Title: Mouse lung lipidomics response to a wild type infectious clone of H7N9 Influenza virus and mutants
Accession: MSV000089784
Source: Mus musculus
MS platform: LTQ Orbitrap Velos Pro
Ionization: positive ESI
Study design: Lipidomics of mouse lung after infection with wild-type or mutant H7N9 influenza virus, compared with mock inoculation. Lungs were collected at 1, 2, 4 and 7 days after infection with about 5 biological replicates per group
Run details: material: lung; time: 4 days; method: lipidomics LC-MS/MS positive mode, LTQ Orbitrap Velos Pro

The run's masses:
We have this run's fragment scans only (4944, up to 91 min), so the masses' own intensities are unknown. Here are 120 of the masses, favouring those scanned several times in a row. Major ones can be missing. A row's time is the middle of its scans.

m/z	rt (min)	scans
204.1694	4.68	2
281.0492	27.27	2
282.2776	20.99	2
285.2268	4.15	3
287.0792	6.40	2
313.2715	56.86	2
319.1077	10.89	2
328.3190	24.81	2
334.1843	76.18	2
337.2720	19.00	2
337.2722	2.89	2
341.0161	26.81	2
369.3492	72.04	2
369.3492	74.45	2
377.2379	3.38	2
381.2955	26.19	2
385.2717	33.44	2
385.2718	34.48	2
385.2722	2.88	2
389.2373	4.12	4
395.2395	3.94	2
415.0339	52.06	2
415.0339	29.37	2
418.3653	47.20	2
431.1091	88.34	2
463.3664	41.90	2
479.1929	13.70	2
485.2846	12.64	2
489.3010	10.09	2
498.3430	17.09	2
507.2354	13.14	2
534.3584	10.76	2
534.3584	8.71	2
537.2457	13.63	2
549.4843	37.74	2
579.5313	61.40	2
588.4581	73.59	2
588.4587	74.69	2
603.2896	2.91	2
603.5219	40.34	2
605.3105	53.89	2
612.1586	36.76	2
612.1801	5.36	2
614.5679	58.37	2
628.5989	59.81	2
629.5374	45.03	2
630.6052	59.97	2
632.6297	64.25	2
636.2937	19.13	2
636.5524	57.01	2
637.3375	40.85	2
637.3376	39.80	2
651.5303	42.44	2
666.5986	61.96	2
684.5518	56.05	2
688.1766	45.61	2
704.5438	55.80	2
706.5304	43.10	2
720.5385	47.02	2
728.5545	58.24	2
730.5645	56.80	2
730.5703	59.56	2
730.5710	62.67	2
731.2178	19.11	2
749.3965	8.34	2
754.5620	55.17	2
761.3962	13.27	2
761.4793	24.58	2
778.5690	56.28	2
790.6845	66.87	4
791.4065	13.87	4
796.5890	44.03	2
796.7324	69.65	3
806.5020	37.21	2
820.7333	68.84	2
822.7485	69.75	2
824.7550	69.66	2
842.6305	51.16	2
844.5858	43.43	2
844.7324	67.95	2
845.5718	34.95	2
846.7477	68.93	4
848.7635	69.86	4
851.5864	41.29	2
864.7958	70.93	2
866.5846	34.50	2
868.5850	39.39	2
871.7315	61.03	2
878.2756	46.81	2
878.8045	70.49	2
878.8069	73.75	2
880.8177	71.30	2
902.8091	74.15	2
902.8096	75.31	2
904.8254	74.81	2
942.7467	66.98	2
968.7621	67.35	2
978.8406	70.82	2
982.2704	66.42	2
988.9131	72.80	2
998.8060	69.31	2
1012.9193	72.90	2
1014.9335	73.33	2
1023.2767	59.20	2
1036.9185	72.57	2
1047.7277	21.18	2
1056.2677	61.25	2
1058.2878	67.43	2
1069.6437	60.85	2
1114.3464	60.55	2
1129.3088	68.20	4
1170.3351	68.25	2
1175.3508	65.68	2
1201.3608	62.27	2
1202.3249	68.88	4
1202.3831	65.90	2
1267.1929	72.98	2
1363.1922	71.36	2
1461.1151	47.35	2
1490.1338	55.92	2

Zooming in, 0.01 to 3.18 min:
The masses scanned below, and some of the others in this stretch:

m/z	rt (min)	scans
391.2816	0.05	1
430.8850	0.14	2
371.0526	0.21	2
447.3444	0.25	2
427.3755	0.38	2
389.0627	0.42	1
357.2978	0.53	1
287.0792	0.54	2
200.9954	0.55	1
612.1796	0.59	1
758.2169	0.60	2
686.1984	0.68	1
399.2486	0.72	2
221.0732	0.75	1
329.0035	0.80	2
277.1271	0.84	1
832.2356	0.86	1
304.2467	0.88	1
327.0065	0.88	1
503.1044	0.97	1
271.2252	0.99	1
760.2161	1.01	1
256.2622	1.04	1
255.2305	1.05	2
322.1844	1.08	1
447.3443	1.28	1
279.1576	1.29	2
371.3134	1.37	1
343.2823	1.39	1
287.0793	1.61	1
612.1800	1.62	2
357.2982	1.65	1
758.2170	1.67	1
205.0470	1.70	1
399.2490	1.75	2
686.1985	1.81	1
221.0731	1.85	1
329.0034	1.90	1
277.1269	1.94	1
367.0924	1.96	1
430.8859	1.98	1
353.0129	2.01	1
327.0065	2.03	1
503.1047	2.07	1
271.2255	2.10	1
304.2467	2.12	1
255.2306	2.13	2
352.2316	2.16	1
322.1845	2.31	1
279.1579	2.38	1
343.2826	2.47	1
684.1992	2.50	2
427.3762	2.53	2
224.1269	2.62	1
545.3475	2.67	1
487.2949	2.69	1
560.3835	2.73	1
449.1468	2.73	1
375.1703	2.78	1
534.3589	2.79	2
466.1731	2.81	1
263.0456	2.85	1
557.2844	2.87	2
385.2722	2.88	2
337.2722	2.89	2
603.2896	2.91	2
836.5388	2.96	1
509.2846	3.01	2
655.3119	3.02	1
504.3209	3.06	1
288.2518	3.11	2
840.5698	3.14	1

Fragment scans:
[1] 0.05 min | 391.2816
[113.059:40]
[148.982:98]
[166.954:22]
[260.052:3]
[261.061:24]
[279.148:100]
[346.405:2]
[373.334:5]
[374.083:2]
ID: Best ion formula, uncertain: C24H39O4+. Much of the strong signal is not assigned to this ion.

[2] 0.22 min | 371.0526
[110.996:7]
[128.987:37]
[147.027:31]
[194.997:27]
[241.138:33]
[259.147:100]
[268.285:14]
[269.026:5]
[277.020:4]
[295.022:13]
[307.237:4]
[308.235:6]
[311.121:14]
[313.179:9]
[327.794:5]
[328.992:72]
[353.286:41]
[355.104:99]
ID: Reads as metal adduct ion. A better scan would help confirm this. (p = 0.68)

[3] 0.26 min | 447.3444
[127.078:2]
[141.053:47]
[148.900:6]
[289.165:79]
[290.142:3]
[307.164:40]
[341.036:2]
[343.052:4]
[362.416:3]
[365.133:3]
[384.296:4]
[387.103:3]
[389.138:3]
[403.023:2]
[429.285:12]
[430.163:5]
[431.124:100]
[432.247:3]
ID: Best ion formula, uncertain: C28H47O4+. Much of the strong signal is not assigned to this ion.

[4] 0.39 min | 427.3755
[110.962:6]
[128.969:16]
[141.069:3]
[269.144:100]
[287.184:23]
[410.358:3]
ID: Ion formula C26H51O4+; adduct and structure open. A better scan would help confirm this. Much of the strong signal is not assigned to this ion.

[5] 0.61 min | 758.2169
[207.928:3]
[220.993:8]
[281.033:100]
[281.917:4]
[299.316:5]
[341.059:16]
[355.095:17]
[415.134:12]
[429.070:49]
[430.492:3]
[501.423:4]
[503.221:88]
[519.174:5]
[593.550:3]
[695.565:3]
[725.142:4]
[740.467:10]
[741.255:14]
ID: Reads as siloxane background ion. A better scan would help confirm this. (p = 0.93)

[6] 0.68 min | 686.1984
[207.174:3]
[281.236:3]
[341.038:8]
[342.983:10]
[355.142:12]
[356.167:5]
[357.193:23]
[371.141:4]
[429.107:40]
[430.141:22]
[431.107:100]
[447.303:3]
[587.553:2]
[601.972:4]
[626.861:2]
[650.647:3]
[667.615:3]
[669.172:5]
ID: Tentative formulas, best first: C24H42NNaO18P+ 0.21. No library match.

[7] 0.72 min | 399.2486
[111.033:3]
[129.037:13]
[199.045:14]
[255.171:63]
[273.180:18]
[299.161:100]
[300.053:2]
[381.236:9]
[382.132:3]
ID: Tentatively Tri(butoxyethyl)phosphate, CCCCOCCOP(=O)(OCCOCCCC)OCCOCCCC or a related isomer (C18H39O7P, [M+H]+). (p = 0.57).
Peaks: m/z 299.161 C12H28O6P+; m/z 255.171 C11H28O4P+
Ranked candidates for C18H39O7P [M+H]+: Tri(butoxyethyl)phosphate, CCCCOCCOP(=O)(OCCOCCCC)OCCOCCCC (0.38); not listed (0.62)

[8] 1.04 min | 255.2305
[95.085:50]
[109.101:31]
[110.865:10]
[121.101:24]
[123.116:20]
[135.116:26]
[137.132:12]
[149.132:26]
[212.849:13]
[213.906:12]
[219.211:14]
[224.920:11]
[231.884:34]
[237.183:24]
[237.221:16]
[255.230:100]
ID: Ion formula C16H31O2+; adduct and structure open. (p = 0.99).
Peaks: m/z 255.230 C16H31O2+ (precursor); m/z 237.221 C16H29O+ (H2O lost); m/z 137.132 C10H17+; m/z 135.116 C10H15+; m/z 123.116 C9H15+; m/z 121.101 C9H13+; m/z 109.101 C8H13+; m/z 95.085 C7H11+

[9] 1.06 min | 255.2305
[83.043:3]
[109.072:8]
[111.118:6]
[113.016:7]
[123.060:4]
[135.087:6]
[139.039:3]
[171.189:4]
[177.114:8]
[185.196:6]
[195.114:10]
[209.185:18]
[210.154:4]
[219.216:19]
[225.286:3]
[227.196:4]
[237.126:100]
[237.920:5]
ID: Ion formula C16H31O2+; adduct and structure open. A better scan would help confirm this. Much of the strong signal is not assigned to this ion.

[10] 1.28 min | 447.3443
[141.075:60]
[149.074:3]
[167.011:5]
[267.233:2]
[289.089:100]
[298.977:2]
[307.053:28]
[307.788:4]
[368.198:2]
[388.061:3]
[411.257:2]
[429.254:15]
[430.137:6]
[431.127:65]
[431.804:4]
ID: Best ion formula, uncertain: C28H47O4+. A better scan would help confirm this. Much of the strong signal is not assigned to this ion.

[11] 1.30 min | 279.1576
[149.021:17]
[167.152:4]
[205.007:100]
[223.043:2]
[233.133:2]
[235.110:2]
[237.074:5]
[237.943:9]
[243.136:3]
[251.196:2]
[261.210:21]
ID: Ion formula C16H23O4+; adduct and structure open. A better scan would help confirm this. Much of the strong signal is not assigned to this ion.

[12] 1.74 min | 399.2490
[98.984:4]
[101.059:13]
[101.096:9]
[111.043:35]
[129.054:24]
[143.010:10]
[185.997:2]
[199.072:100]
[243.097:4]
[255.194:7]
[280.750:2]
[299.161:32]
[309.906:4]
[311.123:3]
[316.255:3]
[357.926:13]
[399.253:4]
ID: C18H39O7P, [M+H]+: Tri(butoxyethyl)phosphate or an isomer (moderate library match). CCCCOCCOP(=O)(OCCOCCCC)OCCOCCCC. (Organic phosphoric acids and derivatives).
Peaks: m/z 399.253 C18H40O7P+ (precursor); m/z 299.161 C12H28O6P+; m/z 199.072 C6H16O5P+; m/z 143.010 C2H8O5P+; m/z 101.096 C6H13O+; m/z 98.984 H4O4P+

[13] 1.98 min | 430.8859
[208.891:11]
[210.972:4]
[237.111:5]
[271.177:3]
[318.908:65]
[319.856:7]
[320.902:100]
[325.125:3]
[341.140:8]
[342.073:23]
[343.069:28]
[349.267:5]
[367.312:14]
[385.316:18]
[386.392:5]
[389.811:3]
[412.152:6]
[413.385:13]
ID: Reads as inorganic or metal-containing ion. A better scan would help confirm this. (p = 0.76)

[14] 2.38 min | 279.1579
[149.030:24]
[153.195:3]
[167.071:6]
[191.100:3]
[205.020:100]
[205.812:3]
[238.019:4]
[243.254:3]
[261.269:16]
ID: Best ion formula, uncertain: C16H23O4+. A better scan would help confirm this. Much of the strong signal is not assigned to this ion.

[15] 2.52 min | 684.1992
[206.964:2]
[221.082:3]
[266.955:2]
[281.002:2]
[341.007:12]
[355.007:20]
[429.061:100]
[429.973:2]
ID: Reads as siloxane background ion. A better scan would help confirm this. (p = 0.93)

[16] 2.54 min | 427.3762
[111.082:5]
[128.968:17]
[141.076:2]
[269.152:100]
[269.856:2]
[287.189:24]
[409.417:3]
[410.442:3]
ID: Ion formula C26H51O4+; adduct and structure open. A better scan would help confirm this. Much of the strong signal is not assigned to this ion.

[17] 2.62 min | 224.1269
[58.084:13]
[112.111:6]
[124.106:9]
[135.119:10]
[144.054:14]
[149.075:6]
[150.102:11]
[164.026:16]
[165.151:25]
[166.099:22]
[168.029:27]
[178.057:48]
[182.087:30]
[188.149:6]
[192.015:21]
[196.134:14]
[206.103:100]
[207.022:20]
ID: Best ion formula, uncertain: C12H18NO3+. A better scan would help confirm this. Much of the strong signal is not assigned to this ion.

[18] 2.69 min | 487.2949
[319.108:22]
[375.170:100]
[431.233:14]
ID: Likely formula C29H43O4P ([M+H]+, ion C29H44O4P+). (p = 0.94). Likely class: Organic phosphoric acids and derivatives.
Peaks: m/z 431.233 C25H36O4P+ (C4H8 lost); m/z 375.170 C21H28O4P+; m/z 319.108 C17H20O4P+
Ranked candidates for C29H43O4P [M+H]+: CC(C)(C)c1cc2c(c(C(C)(C)C)c1)OP(=O)(O)Oc1c(cc(C(C)(C)C)cc1C(C)(C)C)C2 (0.33); CC(C)(C)c1ccc2c(C(C)(C)C)c1Cc1c(C(C)(C)C)ccc(c1C(C)(C)C)OP(=O)(O)O2 (0.04); COP1(=O)Oc2c(cc(C(C)(C)C)cc2C(C)(C)C)-c2cc(C(C)(C)C)cc(C(C)(C)C)c2O1 (0.04); CC(C)(C)c1cc2c(c(C(C)(C)C)c1)Cc1c(cc(C(C)(C)C)cc1C(C)(C)C)OP(=O)(O)O2 (0.04); not listed (0.55)

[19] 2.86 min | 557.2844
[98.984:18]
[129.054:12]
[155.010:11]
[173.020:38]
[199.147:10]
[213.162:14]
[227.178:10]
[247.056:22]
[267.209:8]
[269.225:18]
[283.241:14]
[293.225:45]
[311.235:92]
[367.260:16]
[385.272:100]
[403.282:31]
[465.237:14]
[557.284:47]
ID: Likely the lipid LPG 22:6 (C28H45O9P, [M+H]+). (p = 0.85).
Peaks: m/z 557.284 C28H46O9P+ (precursor); m/z 465.237 C25H38O6P+ (C3H8O3 lost); m/z 403.282 C25H39O4+; m/z 385.272 C25H37O3+; m/z 311.235 C22H31O+; m/z 293.225 C22H29+; m/z 283.241 C21H31+; m/z 269.225 C20H29+; m/z 267.209 C20H27+; m/z 247.056 C6H16O8P+; m/z 227.178 C17H23+; m/z 213.162 C16H21+; m/z 199.147 C15H19+; m/z 173.020 C3H10O6P+; m/z 155.010 C3H8O5P+; m/z 129.054 C6H9O3+; m/z 98.984 H4O4P+

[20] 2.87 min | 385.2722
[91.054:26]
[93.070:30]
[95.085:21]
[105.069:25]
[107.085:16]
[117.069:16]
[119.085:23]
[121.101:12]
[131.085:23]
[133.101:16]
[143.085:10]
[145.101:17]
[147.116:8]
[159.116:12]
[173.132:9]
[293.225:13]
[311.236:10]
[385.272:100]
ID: Ion formula C25H37O3+; adduct and structure open. (p = 1.00).
Peaks: m/z 385.272 C25H37O3+ (precursor); m/z 311.236 C22H31O+ (C3H6O2 lost); m/z 293.225 C22H29+ (C3H8O3 lost); m/z 173.132 C13H17+; m/z 159.116 C12H15+; m/z 147.116 C11H15+; m/z 145.101 C11H13+; m/z 143.085 C11H11+; m/z 133.101 C10H13+; m/z 131.085 C10H11+; m/z 121.101 C9H13+; m/z 119.085 C9H11+; m/z 117.069 C9H9+; m/z 107.085 C8H11+; m/z 105.069 C8H9+; m/z 95.085 C7H11+; m/z 93.070 C7H9+; m/z 91.054 C7H7+

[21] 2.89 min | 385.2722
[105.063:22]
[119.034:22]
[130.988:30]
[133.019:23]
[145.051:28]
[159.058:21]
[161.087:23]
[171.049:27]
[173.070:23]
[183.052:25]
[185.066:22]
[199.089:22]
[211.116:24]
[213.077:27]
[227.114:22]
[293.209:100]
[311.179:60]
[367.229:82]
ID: Ion formula C25H37O3+; adduct and structure open. A better scan would help confirm this. Much of the strong signal is not assigned to this ion.

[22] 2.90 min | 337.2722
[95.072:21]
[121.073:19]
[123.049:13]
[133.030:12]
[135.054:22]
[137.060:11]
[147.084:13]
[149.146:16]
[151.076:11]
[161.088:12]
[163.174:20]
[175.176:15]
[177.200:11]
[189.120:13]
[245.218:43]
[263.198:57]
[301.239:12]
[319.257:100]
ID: Ion formula C21H37O3+; adduct and structure open. A better scan would help confirm this. Much of the strong signal is not assigned to this ion.

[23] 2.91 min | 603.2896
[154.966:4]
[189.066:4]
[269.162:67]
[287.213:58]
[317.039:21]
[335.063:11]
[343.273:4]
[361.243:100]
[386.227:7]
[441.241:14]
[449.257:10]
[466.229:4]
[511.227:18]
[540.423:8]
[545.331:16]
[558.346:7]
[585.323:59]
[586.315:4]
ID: Best ion formula, uncertain: C29H48O11P+. A better scan would help confirm this.

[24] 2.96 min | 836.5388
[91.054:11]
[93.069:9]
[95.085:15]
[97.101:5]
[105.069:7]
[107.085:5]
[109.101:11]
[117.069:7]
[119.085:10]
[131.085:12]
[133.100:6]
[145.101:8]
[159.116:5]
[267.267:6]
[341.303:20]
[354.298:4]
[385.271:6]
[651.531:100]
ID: Level 3: PS 40:6 | C46H78NO10P | [M+H]+. Only the total of carbons and double bonds is known.
Peaks: m/z 385.271 C25H37O3+; m/z 354.298 C21H40NO3+; m/z 341.303 C21H41O3+; m/z 267.267 C18H35O+; m/z 159.116 C12H15+; m/z 145.101 C11H13+; m/z 133.100 C10H13+; m/z 131.085 C10H11+; m/z 119.085 C9H11+; m/z 117.069 C9H9+; m/z 109.101 C8H13+; m/z 107.085 C8H11+; m/z 105.069 C8H9+; m/z 97.101 C7H13+; m/z 95.085 C7H11+; m/z 93.069 C7H9+; m/z 91.054 C7H7+

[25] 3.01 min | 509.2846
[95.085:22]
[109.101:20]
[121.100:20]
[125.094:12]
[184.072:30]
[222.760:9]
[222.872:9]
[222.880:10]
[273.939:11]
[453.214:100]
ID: Small ions: 121.100 C9H13+, 109.101 C8H13+, 95.085 C7H11+. No formula scored well. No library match.

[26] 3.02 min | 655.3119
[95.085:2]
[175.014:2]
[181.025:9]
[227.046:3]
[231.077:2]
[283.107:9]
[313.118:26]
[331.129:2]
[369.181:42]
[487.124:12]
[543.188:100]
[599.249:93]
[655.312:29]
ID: Losses from the precursor: C4H8 to 599.249. Tentative formulas, best first: C40H44N2NaO5+ 0.22. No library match.

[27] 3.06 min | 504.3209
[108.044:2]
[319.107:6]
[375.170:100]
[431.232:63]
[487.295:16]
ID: Best ion formula, uncertain: C29H47NO4P+. (p = 0.59).
Peaks: m/z 487.295 C29H44O4P+ (NH3 lost); m/z 431.232 C25H36O4P+ (C4H11N lost); m/z 375.170 C21H28O4P+; m/z 319.107 C17H20O4P+
Ranked candidates for C29H43O4P [M+NH4]+: CC(C)(C)c1cc2c(c(C(C)(C)C)c1)OP(=O)(O)Oc1c(cc(C(C)(C)C)cc1C(C)(C)C)C2 (0.29); not listed (0.71)

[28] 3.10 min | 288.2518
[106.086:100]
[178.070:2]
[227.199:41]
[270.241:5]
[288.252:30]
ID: Likely Lauryl diethanolamide, CCCCCCCCCCCC(=O)N(CCO)CCO or a close isomer (C16H33NO3, [M+H]+). (p = 0.83). Likely class: Fatty Acyls.
Peaks: m/z 288.252 C16H34NO3+ (precursor); m/z 270.241 C16H32NO2+ (H2O lost); m/z 227.199 C14H27O2+ (C2H7NO lost); m/z 106.086 C4H12NO2+
Ranked candidates for C16H33NO3 [M+H]+: Lauryl diethanolamide, CCCCCCCCCCCC(=O)N(CCO)CCO (0.43); not listed (0.57)

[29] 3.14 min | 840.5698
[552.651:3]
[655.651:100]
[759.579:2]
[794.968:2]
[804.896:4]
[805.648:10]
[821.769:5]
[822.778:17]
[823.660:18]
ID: Best ion formula, uncertain: C46H83NO10P+. Much of the strong signal is not assigned to this ion.

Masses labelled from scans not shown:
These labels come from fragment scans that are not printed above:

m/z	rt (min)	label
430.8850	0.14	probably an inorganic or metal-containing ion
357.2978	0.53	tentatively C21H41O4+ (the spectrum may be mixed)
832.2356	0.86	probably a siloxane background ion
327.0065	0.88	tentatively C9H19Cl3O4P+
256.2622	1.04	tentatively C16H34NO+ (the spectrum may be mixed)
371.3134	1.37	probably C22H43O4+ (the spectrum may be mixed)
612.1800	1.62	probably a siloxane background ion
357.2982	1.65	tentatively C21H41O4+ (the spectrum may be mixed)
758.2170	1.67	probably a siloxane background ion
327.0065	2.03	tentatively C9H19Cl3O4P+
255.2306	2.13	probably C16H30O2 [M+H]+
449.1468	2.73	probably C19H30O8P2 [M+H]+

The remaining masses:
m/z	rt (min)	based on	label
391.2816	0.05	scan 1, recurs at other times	tentatively C24H39O4+ (the spectrum may be mixed) (perhaps background, or a peak's tail)
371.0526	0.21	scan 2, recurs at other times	probably a metal adduct ion (perhaps background, or a peak's tail)
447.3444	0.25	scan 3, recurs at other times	tentatively C28H47O4+ (the spectrum may be mixed) (perhaps background, or a peak's tail)
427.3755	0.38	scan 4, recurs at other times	probably C26H51O4+ (the spectrum may be mixed) (perhaps background, or a peak's tail)
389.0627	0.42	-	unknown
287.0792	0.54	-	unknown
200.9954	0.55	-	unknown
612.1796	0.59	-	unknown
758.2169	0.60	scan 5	probably a siloxane background ion
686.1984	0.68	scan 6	unknown
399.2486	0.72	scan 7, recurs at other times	tentatively Tri(butoxyethyl)phosphate or an isomer, C18H39O7P [M+H]+, usually a lab contaminant (perhaps background, or a peak's tail)
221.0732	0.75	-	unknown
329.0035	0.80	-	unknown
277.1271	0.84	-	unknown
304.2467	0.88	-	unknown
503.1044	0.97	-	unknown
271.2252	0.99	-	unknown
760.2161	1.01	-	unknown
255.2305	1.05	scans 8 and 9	C16H31O2+
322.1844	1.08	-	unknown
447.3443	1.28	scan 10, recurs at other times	tentatively C28H47O4+ (the spectrum may be mixed) (perhaps background, or a peak's tail)
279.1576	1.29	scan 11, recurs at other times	probably C16H23O4+ (the spectrum may be mixed) (perhaps background, or a peak's tail)
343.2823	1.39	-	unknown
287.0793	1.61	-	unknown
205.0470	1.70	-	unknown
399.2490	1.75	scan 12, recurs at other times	tentatively Tri(butoxyethyl)phosphate or an isomer, C18H39O7P [M+H]+, usually a lab contaminant (perhaps background, or a peak's tail)
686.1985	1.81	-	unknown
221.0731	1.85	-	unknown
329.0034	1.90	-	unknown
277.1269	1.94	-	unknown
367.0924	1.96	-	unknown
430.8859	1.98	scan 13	probably an inorganic or metal-containing ion
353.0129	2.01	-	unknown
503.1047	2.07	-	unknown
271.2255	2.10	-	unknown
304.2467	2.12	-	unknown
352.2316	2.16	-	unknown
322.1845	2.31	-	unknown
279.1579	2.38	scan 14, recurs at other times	tentatively C16H23O4+ (the spectrum may be mixed) (perhaps background, or a peak's tail)
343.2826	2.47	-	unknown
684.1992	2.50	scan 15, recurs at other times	probably a siloxane background ion (perhaps background, or a peak's tail)
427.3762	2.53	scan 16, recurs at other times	probably C26H51O4+ (the spectrum may be mixed) (perhaps background, or a peak's tail)
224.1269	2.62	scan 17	tentatively C12H18NO3+ (the spectrum may be mixed)
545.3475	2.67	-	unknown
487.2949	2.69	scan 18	probably C29H43O4P [M+H]+
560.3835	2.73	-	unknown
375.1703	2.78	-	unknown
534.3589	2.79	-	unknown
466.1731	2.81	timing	probably [M+NH4]+ of the molecule that gives 449.1468 (C19H30O8P2)
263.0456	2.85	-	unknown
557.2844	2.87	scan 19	likely LPG 22:6, C28H45O9P [M+H]+
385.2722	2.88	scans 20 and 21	C25H37O3+
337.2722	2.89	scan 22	probably C21H37O3+ (the spectrum may be mixed)
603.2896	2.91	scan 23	tentatively C29H48O11P+
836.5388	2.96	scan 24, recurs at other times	PS 40:6, C46H78NO10P [M+H]+ (perhaps background, or a peak's tail)
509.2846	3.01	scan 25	unknown
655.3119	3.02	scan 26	unknown
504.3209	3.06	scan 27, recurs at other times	tentatively C29H47NO4P+ (perhaps background, or a peak's tail)
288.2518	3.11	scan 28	likely Lauryl diethanolamide or an isomer, C16H33NO3 [M+H]+, usually a lab contaminant
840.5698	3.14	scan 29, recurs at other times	tentatively C46H83NO10P+ (the spectrum may be mixed) (perhaps background, or a peak's tail)

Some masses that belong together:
- At 2.73 min, 2 masses probably come from one molecule, C19H30O8P2: 449.1468 [M+H]+ and 466.1731 [M+NH4]+.